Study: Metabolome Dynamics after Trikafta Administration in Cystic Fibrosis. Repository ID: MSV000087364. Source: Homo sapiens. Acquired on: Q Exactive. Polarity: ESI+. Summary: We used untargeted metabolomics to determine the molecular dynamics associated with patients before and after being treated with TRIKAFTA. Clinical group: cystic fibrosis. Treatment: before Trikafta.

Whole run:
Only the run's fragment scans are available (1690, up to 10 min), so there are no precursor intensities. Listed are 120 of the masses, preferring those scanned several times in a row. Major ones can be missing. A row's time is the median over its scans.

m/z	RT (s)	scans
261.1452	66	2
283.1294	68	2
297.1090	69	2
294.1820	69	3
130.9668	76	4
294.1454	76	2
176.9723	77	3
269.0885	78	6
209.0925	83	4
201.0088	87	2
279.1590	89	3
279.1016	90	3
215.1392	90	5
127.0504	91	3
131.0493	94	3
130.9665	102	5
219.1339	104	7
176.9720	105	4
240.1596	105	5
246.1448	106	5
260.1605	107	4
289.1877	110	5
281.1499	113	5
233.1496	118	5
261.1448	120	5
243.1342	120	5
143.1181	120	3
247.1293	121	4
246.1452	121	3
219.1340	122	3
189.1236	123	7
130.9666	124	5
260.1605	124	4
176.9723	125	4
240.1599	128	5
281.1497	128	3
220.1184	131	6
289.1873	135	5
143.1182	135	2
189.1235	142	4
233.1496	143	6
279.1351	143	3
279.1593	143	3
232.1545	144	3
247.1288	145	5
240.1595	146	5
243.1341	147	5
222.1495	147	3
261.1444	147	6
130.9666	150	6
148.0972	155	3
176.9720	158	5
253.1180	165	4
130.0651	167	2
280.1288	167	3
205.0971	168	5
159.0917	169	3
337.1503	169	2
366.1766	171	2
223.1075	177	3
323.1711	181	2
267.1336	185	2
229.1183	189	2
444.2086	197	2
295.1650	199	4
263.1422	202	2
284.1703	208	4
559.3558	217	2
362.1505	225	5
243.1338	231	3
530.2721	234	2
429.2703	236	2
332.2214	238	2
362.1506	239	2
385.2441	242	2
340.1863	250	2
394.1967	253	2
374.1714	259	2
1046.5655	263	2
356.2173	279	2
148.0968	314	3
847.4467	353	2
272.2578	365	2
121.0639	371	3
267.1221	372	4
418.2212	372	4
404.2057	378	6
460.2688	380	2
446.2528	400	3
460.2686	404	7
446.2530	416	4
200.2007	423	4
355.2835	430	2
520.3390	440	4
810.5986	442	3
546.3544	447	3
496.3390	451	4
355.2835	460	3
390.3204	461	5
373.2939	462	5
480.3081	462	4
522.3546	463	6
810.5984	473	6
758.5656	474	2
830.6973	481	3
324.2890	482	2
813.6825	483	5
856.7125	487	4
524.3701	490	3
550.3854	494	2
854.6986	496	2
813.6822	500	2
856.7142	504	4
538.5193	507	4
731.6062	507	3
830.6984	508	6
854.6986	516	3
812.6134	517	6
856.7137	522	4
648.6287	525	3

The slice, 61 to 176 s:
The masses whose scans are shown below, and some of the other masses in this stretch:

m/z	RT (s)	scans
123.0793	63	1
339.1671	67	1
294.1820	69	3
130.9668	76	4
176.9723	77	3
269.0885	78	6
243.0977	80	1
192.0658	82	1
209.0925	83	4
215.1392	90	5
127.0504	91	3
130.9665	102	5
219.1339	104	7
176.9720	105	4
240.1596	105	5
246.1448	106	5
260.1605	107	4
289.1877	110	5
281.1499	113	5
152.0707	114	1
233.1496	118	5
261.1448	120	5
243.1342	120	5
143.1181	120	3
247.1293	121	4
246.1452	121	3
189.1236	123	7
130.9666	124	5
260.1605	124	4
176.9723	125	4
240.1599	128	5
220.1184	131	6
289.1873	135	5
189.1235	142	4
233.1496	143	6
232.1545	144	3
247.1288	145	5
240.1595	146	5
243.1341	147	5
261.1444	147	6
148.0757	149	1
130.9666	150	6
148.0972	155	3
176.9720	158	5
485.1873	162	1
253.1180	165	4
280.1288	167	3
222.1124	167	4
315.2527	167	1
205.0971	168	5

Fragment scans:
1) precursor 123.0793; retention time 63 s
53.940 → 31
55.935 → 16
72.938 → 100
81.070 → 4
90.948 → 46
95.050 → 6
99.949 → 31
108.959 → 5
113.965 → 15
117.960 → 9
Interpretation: Ion formula probably C8H11O+. Much of the strong signal is not assigned to this ion.

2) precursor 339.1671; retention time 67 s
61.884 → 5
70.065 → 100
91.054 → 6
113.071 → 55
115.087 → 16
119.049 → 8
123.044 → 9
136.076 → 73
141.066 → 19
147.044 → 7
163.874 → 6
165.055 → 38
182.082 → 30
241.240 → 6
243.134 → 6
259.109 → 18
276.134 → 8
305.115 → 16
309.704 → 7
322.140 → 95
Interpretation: Likely formula C15H22N4O5 ([M+H]+, ion C15H23N4O5+). Likely class: Carboxylic acids and derivatives.
Peak formulas, by exact mass: m/z 70.065 C4H8N+; m/z 91.054 C7H7+; m/z 113.071 C5H9N2O+; m/z 115.087 C5H11N2O+; m/z 119.049 C8H7O+; m/z 123.044 C7H7O2+; m/z 136.076 C8H10NO+; m/z 141.066 C6H9N2O2+; m/z 147.044 C9H7O2+; m/z 165.055 C9H9O3+; m/z 182.082 C9H12NO3+; m/z 243.134 C11H19N2O4+ (C4H4N2O lost); m/z 259.109 C14H15N2O3+; m/z 276.134 C14H18N3O3+ (CH5NO2 lost); m/z 322.140 C15H20N3O5+ (NH3 lost)
Possible structures for C15H22N4O5 [M+H]+ (probability): NC(=O)NCCCC(N)C(=O)NC(Cc1ccc(O)cc1)C(=O)O (in silico) (0.21); not listed (0.79)

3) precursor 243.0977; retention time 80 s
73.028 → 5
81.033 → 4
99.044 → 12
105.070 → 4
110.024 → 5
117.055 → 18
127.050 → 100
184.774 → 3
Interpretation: Level 2: Thymidine | C10H14N2O5 | [M+H]+ | Cc1cn(C2CC(O)C(CO)O2)c(=O)[nH]c1=O Stereochemistry is not determined. Belongs to Pyrimidine nucleosides.
Peak formulas, by exact mass: m/z 73.028 C3H5O2+; m/z 81.033 C5H5O+; m/z 99.044 C5H7O2+; m/z 110.024 C5H4NO2+; m/z 117.055 C5H9O3+ from *C1CC(O)C(CO)O1; m/z 127.050 C5H7N2O2+ from *n1cc(C)c(=O)[nH]c1=O

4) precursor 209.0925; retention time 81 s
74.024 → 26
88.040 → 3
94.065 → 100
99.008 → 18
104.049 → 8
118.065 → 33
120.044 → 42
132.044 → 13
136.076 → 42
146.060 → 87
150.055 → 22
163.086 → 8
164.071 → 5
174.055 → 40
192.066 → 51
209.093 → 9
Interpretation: [M+H]+ of Kynurenine (C10H12N2O3); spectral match. Nc1ccccc1C(=O)CC(N)C(=O)O. Belongs to Organooxygen compounds.
Peak formulas, by exact mass: m/z 74.024 C2H4NO2+; m/z 88.040 C3H6NO2+; m/z 94.065 C6H8N+ from *c1ccccc1N; m/z 99.008 C4H3O3+; m/z 104.049 C7H6N+; m/z 118.065 C8H8N+ (C2H5NO3 lost); m/z 120.044 C7H6NO+ from *C(=O)c1ccccc1N; m/z 132.044 C8H6NO+ (C2H7NO2 lost); m/z 136.076 C8H10NO+ from *CC(=O)c1ccccc1N; m/z 146.060 C9H8NO+ (CH5NO2 lost); m/z 150.055 C8H8NO2+ (C2H5NO lost); m/z 163.086 C9H11N2O+ (CH2O2 lost); m/z 164.071 C9H10NO2+ (CH3NO lost); m/z 174.055 C10H8NO2+ (H2O + NH3 lost); m/z 192.066 C10H10NO3+ (NH3 lost); m/z 209.093 C10H13N2O3+ (precursor)

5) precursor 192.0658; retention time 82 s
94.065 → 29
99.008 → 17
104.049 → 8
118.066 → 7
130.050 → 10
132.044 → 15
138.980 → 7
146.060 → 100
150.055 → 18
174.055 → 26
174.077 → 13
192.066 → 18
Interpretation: Appears at about the same time as scan 4, and the two masses fit one molecule, C10H12N2O3, as [M+H]+ there and [M+H-NH3]+ here. So this ion is probably C10H10NO3+.
Peak formulas, by exact mass: m/z 94.065 C6H8N+ (C4H2O3 lost); m/z 99.008 C4H3O3+ (C6H7N lost); m/z 104.049 C7H6N+ (C3H4O3 lost); m/z 118.066 C8H8N+ (C2H2O3 lost); m/z 132.044 C8H6NO+ (C2H4O2 lost); m/z 146.060 C9H8NO+ (CH2O2 lost); m/z 150.055 C8H8NO2+ (C2H2O lost); m/z 174.055 C10H8NO2+ (H2O lost); m/z 192.066 C10H10NO3+ (precursor)

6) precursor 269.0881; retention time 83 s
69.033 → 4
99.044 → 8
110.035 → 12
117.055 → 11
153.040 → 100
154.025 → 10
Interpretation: Likely formula C10H12N4O5 ([M+H]+, ion C10H13N4O5+). Likely class: Purine nucleosides.
Peak formulas, by exact mass: m/z 69.033 C4H5O+; m/z 99.044 C5H7O2+; m/z 110.035 C4H4N3O+; m/z 117.055 C5H9O3+; m/z 153.040 C5H5N4O2+; m/z 154.025 C5H4N3O3+
Possible structures for C10H12N4O5 [M+H]+ (probability): O=c1[nH]c(=O)c2ncn(C3CC(O)C(CO)O3)c2[nH]1 (0.06); xanthosine, O=c1nc(O)c2c(ncn2C2CC(O)C(CO)O2)[nH]1 (0.04); not listed (0.90)

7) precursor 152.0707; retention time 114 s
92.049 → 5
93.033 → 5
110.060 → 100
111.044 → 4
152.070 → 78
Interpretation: C8H9NO2, seen as [M+H]+. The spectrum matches Acetaminophen, CC(=O)Nc1ccc(O)cc1 (MSI level 2). Alternative with the same formula: 3-Acetamidophenol (CC(=O)Nc1cccc(O)c1). (Benzenoids / Phenols).
Peak formulas, by exact mass: m/z 92.049 C6H6N+ (C2H4O2 lost); m/z 93.033 C6H5O+ (C2H5NO lost); m/z 110.060 C6H8NO+ (C2H2O lost); m/z 111.044 C6H7O2+ (C2H3N lost); m/z 152.070 C8H10NO2+ (precursor)

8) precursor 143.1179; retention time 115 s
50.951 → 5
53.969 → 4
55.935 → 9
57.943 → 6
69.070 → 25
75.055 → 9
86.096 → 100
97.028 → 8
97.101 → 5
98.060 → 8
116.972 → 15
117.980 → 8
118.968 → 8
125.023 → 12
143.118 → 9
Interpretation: Ion formula C7H15N2O+; adduct and structure open. May be an in-source fragment.
Peak formulas, by exact mass: m/z 69.070 C5H9+ (C2H6N2O lost); m/z 75.055 C2H7N2O+ (C5H8 lost); m/z 86.096 C5H12N+ (C2H3NO lost); m/z 98.060 C5H8NO+ (C2H7N lost); m/z 143.118 C7H15N2O+ (precursor)

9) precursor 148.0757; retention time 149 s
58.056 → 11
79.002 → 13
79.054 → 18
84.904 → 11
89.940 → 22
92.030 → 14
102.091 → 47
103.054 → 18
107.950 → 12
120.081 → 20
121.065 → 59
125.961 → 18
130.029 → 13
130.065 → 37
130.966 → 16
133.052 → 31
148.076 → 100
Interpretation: Ion formula C9H10NO+; adduct and structure open. This ion alone may not settle the call.
Peak formulas, by exact mass: m/z 79.054 C6H7+ (C3H3NO lost); m/z 103.054 C8H7+ (CH3NO lost); m/z 120.081 C8H10N+ (CO lost); m/z 121.065 C8H9O+ (HCN lost); m/z 130.065 C9H8N+ (H2O lost); m/z 133.052 C8H7NO+•; m/z 148.076 C9H10NO+ (precursor)

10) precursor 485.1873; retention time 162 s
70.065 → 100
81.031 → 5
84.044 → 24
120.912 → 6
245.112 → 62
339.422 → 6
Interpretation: Likely formula C20H28N4O10 ([M+H]+, ion C20H29N4O10+).
Peak formulas, by exact mass: m/z 70.065 C4H8N+; m/z 84.044 C4H6NO+; m/z 245.112 C10H17N2O5+
Possible structures for C20H28N4O10 [M+H]+ (probability): O=C(O)CCC(NC(=O)C1CCCN1C(=O)C(CCC(=O)O)NC(=O)C1CCC(=O)N1)C(=O)O (in silico) (0.16); not listed (0.84)

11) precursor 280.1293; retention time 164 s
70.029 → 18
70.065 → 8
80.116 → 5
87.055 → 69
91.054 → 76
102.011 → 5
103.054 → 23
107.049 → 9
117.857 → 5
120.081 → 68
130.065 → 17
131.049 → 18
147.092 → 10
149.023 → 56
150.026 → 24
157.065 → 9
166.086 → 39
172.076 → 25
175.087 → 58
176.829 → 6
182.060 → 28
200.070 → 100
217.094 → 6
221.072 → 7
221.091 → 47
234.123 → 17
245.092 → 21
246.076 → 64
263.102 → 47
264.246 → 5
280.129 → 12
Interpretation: asparaginyl-phenylalanine, C13H17N3O4, [M+H]+, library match (level 2). SMILES NC(=O)CC(N)C(=O)NC(Cc1ccccc1)C(=O)O Stereochemistry is not determined. Compound class: Organic acids and derivatives > Carboxylic acids and derivatives.
Peak formulas, by exact mass: m/z 87.055 C3H7N2O+; m/z 91.054 C7H7+ benzyl/tropylium; m/z 103.054 C8H7+; m/z 107.049 C7H7O+; m/z 120.081 C8H10N+ phenylalanine immonium; m/z 130.065 C9H8N+; m/z 131.049 C9H7O+; m/z 149.023 C8H5O3+; m/z 157.065 C11H9O+; m/z 166.086 C9H12NO2+ from *NC(Cc1ccccc1)C(=O)O; m/z 172.076 C11H10NO+; m/z 175.087 C10H11N2O+; m/z 182.060 C12H8NO+; m/z 200.070 C12H10NO2+; m/z 221.091 C11H13N2O3+ from *C(N)C(=O)NC(Cc1ccccc1)C(=O)O; m/z 234.123 C12H16N3O2+ (CH2O2 lost); m/z 245.092 C13H13N2O3+ (H2O + NH3 lost); m/z 263.102 C13H15N2O4+ (NH3 lost); m/z 280.129 C13H18N3O4+ (precursor)

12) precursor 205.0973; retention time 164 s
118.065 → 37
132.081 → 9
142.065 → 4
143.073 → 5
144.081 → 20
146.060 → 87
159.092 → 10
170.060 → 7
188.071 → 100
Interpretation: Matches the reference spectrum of Tryptophan. Formula C11H12N2O2, ion [M+H]+, structure NC(Cc1c[nH]c2ccccc12)C(=O)O. (Organoheterocyclic compounds > Indoles and derivatives).
Peak formulas, by exact mass: m/z 118.065 C8H8N+ from *c1c[nH]c2ccccc12; m/z 132.081 C9H10N+ from *Cc1c[nH]c2ccccc12; m/z 142.065 C10H8N+ (CH5NO2 lost); m/z 144.081 C10H10N+ (CH3NO2 lost); m/z 146.060 C9H8NO+ (C2H5NO lost); m/z 159.092 C10H11N2+ tryptophan immonium; m/z 170.060 C11H8NO+ (H2O + NH3 lost); m/z 188.071 C11H10NO2+ (NH3 lost)

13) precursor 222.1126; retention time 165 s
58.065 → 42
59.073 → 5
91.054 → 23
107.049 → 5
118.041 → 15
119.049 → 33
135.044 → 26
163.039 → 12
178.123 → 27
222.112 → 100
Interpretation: Ion formula C12H16NO3+; adduct and structure open.
Peak formulas, by exact mass: m/z 58.065 C3H8N+; m/z 91.054 C7H7+; m/z 107.049 C7H7O+; m/z 118.041 C8H6O+•; m/z 119.049 C8H7O+; m/z 135.044 C8H7O2+ (C4H9NO lost); m/z 163.039 C9H7O3+ (C3H9N lost); m/z 178.123 C11H16NO+ (CO2 lost); m/z 222.112 C12H16NO3+ (precursor)

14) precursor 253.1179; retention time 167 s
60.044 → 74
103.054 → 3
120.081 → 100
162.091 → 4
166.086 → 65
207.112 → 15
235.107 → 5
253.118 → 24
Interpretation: [M+H]+ of C12H16N2O4. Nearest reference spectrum Ser-phe, C(=O)(O)C(Cc1ccccc1)NC(=O)C(N)CO; the fit is partial, so an isomer is as likely. (Organic acids and derivatives > Carboxylic acids and derivatives).
Peak formulas, by exact mass: m/z 60.044 C2H6NO+; m/z 120.081 C8H10N+; m/z 162.091 C10H12NO+ (C2H5NO3 lost); m/z 166.086 C9H12NO2+ (C3H5NO2 lost); m/z 207.112 C11H15N2O2+ (CH2O2 lost); m/z 235.107 C12H15N2O3+ (H2O lost); m/z 253.118 C12H17N2O4+ (precursor)

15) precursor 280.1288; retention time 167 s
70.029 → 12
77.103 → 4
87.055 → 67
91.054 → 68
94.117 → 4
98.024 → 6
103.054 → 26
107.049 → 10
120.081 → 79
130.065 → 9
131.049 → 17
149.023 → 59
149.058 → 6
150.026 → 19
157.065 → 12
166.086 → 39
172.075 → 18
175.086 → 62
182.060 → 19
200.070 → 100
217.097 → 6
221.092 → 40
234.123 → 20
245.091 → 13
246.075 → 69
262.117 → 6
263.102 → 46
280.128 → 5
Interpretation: Level 2: asparaginyl-phenylalanine | C13H17N3O4 | [M+H]+ | NC(=O)CC(N)C(=O)NC(Cc1ccccc1)C(=O)O. Compound class: Organic acids and derivatives > Carboxylic acids and derivatives.
Peak formulas, by exact mass: m/z 87.055 C3H7N2O+; m/z 91.054 C7H7+ benzyl/tropylium; m/z 98.024 C4H4NO2+; m/z 103.054 C8H7+; m/z 107.049 C7H7O+; m/z 120.081 C8H10N+ phenylalanine immonium; m/z 130.065 C9H8N+; m/z 131.049 C9H7O+; m/z 149.023 C8H5O3+; m/z 157.065 C11H9O+; m/z 166.086 C9H12NO2+ from *NC(Cc1ccccc1)C(=O)O; m/z 172.075 C11H10NO+; m/z 175.086 C10H11N2O+; m/z 182.060 C12H8NO+; m/z 200.070 C12H10NO2+; m/z 217.097 C12H13N2O2+ (CH5NO2 lost); m/z 221.092 C11H13N2O3+ from *C(N)C(=O)NC(Cc1ccccc1)C(=O)O; m/z 234.123 C12H16N3O2+ (CH2O2 lost); m/z 245.091 C13H13N2O3+ (H2O + NH3 lost); m/z 262.117 C13H16N3O3+ (H2O lost); m/z 263.102 C13H15N2O4+ (NH3 lost); m/z 280.128 C13H18N3O4+ (precursor)

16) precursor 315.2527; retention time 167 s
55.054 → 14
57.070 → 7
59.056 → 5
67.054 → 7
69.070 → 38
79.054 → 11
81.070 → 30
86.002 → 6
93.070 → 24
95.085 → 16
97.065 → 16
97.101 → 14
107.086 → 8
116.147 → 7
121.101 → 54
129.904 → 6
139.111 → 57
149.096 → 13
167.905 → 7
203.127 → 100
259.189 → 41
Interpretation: Putatively Dibutyl sebacate (C18H34O4, [M+H]+): CCCCOC(=O)CCCCCCCCC(=O)OCCCC Stereochemistry is not determined. Compound class: Lipids and lipid-like molecules > Fatty Acyls.
Peak formulas, by exact mass: m/z 55.054 C4H7+; m/z 57.070 C4H9+ from *CCCC; m/z 67.054 C5H7+; m/z 69.070 C5H9+; m/z 79.054 C6H7+; m/z 81.070 C6H9+; m/z 93.070 C7H9+; m/z 95.085 C7H11+; m/z 97.065 C6H9O+; m/z 97.101 C7H13+; m/z 107.086 C8H11+; m/z 121.101 C9H13+; m/z 139.111 C9H15O+; m/z 149.096 C10H13O+; m/z 203.127 C10H19O4+; m/z 259.189 C14H27O4+ from *OC(=O)CCCCCCCCC(=O)OCCCC

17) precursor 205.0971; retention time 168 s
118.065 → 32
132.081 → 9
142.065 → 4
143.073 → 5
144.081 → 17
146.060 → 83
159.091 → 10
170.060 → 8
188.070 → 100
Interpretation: Putatively Tryptophan (C11H12N2O2, [M+H]+): NC(Cc1c[nH]c2ccccc12)C(=O)O. Class: Indoles and derivatives.
Peak formulas, by exact mass: m/z 118.065 C8H8N+ from *c1c[nH]c2ccccc12; m/z 132.081 C9H10N+ from *Cc1c[nH]c2ccccc12; m/z 142.065 C10H8N+ (CH5NO2 lost); m/z 144.081 C10H10N+ (CH3NO2 lost); m/z 146.060 C9H8NO+ (C2H5NO lost); m/z 159.091 C10H11N2+ tryptophan immonium; m/z 170.060 C11H8NO+ (H2O + NH3 lost); m/z 188.070 C11H10NO2+ (NH3 lost)

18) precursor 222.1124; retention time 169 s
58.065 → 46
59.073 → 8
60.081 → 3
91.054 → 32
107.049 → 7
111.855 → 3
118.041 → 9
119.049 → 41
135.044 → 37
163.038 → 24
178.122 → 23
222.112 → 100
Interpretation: Ion formula C12H16NO3+; adduct and structure open.
Peak formulas, by exact mass: m/z 58.065 C3H8N+; m/z 60.081 C3H10N+; m/z 91.054 C7H7+; m/z 107.049 C7H7O+; m/z 118.041 C8H6O+•; m/z 119.049 C8H7O+; m/z 135.044 C8H7O2+ (C4H9NO lost); m/z 163.038 C9H7O3+ (C3H9N lost); m/z 178.122 C11H16NO+ (CO2 lost); m/z 222.112 C12H16NO3+ (precursor)

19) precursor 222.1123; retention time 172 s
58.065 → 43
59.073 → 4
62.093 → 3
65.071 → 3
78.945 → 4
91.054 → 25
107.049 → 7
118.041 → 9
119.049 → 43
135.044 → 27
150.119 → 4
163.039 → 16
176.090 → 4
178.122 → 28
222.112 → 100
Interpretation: Ion formula C12H16NO3+; adduct and structure open.
Peak formulas, by exact mass: m/z 58.065 C3H8N+; m/z 91.054 C7H7+; m/z 107.049 C7H7O+; m/z 118.041 C8H6O+•; m/z 119.049 C8H7O+; m/z 135.044 C8H7O2+ (C4H9NO lost); m/z 163.039 C9H7O3+ (C3H9N lost); m/z 178.122 C11H16NO+ (CO2 lost); m/z 222.112 C12H16NO3+ (precursor)

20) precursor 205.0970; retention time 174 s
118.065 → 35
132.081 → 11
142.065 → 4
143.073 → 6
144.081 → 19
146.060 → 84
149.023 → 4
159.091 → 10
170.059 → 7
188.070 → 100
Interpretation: Putatively Tryptophan (C11H12N2O2, [M+H]+): NC(Cc1c[nH]c2ccccc12)C(=O)O. Class: Organoheterocyclic compounds > Indoles and derivatives.
Peak formulas, by exact mass: m/z 118.065 C8H8N+ from *c1c[nH]c2ccccc12; m/z 132.081 C9H10N+ from *Cc1c[nH]c2ccccc12; m/z 142.065 C10H8N+ (CH5NO2 lost); m/z 144.081 C10H10N+ (CH3NO2 lost); m/z 146.060 C9H8NO+ (C2H5NO lost); m/z 159.091 C10H11N2+ tryptophan immonium; m/z 170.059 C11H8NO+ (H2O + NH3 lost); m/z 188.070 C11H10NO2+ (NH3 lost)

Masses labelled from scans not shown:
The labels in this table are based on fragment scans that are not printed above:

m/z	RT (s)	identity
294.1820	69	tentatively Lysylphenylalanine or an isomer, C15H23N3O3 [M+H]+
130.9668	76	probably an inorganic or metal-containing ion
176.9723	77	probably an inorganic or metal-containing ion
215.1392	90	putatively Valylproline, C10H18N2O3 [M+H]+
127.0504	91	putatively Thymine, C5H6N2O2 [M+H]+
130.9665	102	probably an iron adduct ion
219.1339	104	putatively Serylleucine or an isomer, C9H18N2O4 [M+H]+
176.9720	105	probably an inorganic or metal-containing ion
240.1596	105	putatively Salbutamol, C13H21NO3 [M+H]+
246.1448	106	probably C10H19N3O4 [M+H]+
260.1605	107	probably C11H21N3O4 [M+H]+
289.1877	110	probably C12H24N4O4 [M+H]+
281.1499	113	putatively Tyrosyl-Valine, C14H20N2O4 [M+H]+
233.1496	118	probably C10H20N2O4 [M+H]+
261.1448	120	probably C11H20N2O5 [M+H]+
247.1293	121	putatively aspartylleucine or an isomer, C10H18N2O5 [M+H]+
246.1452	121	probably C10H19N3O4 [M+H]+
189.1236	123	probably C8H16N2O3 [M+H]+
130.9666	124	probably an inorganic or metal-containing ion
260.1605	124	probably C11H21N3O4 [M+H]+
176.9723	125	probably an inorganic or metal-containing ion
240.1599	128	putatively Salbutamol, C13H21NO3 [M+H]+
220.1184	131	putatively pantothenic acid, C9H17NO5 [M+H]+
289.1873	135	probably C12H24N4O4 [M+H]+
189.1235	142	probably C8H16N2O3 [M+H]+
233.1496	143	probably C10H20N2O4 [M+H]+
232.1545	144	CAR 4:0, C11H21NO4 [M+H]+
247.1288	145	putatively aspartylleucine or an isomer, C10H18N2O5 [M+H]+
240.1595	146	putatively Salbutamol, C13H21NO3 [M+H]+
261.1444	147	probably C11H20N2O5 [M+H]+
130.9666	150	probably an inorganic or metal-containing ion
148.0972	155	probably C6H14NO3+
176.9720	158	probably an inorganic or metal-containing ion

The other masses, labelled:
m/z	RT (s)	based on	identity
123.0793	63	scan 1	tentatively C8H11O+ (the spectrum may be mixed)
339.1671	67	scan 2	probably C15H22N4O5 [M+H]+
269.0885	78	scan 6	probably C10H12N4O5 [M+H]+
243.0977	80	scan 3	putatively Thymidine, C10H14N2O5 [M+H]+
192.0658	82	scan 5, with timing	probably [M+H-NH3]+ of the molecule that gives 209.0925 (putatively Kynurenine)
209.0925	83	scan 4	putatively Kynurenine, C10H12N2O3 [M+H]+
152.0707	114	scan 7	putatively Acetaminophen or an isomer, C8H9NO2 [M+H]+
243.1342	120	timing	probably [M+H-NH3]+ of the molecule that gives 260.1605 (C11H21N3O4)
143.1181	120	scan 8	probably C7H15N2O+
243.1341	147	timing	probably [M+H-H2O]+ of the molecule that gives 261.1444 (C11H20N2O5)
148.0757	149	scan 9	probably C9H10NO+
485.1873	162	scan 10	probably C20H28N4O10 [M+H]+
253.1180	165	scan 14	tentatively Ser-phe or an isomer, C12H16N2O4 [M+H]+
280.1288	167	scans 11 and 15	putatively asparaginyl-phenylalanine, C13H17N3O4 [M+H]+
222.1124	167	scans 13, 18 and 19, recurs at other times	C12H16NO3+ (perhaps background, or a peak's tail)
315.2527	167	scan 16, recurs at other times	putatively Dibutyl sebacate, C18H34O4 [M+H]+, usually a lab contaminant (perhaps background, or a peak's tail)
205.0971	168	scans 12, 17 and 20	putatively Tryptophan, C11H12N2O2 [M+H]+

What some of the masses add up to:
- At 83 s, 2 masses probably come from one molecule, putatively Kynurenine (C10H12N2O3): 209.0925 [M+H]+ and 192.0658 [M+H-NH3]+.
- At 124 s, 2 masses probably come from one molecule, C11H21N3O4: 260.1605 [M+H]+ and 243.1342 [M+H-NH3]+.
- At 147 s, 2 masses probably come from one molecule, C11H20N2O5: 261.1444 [M+H]+ and 243.1341 [M+H-H2O]+.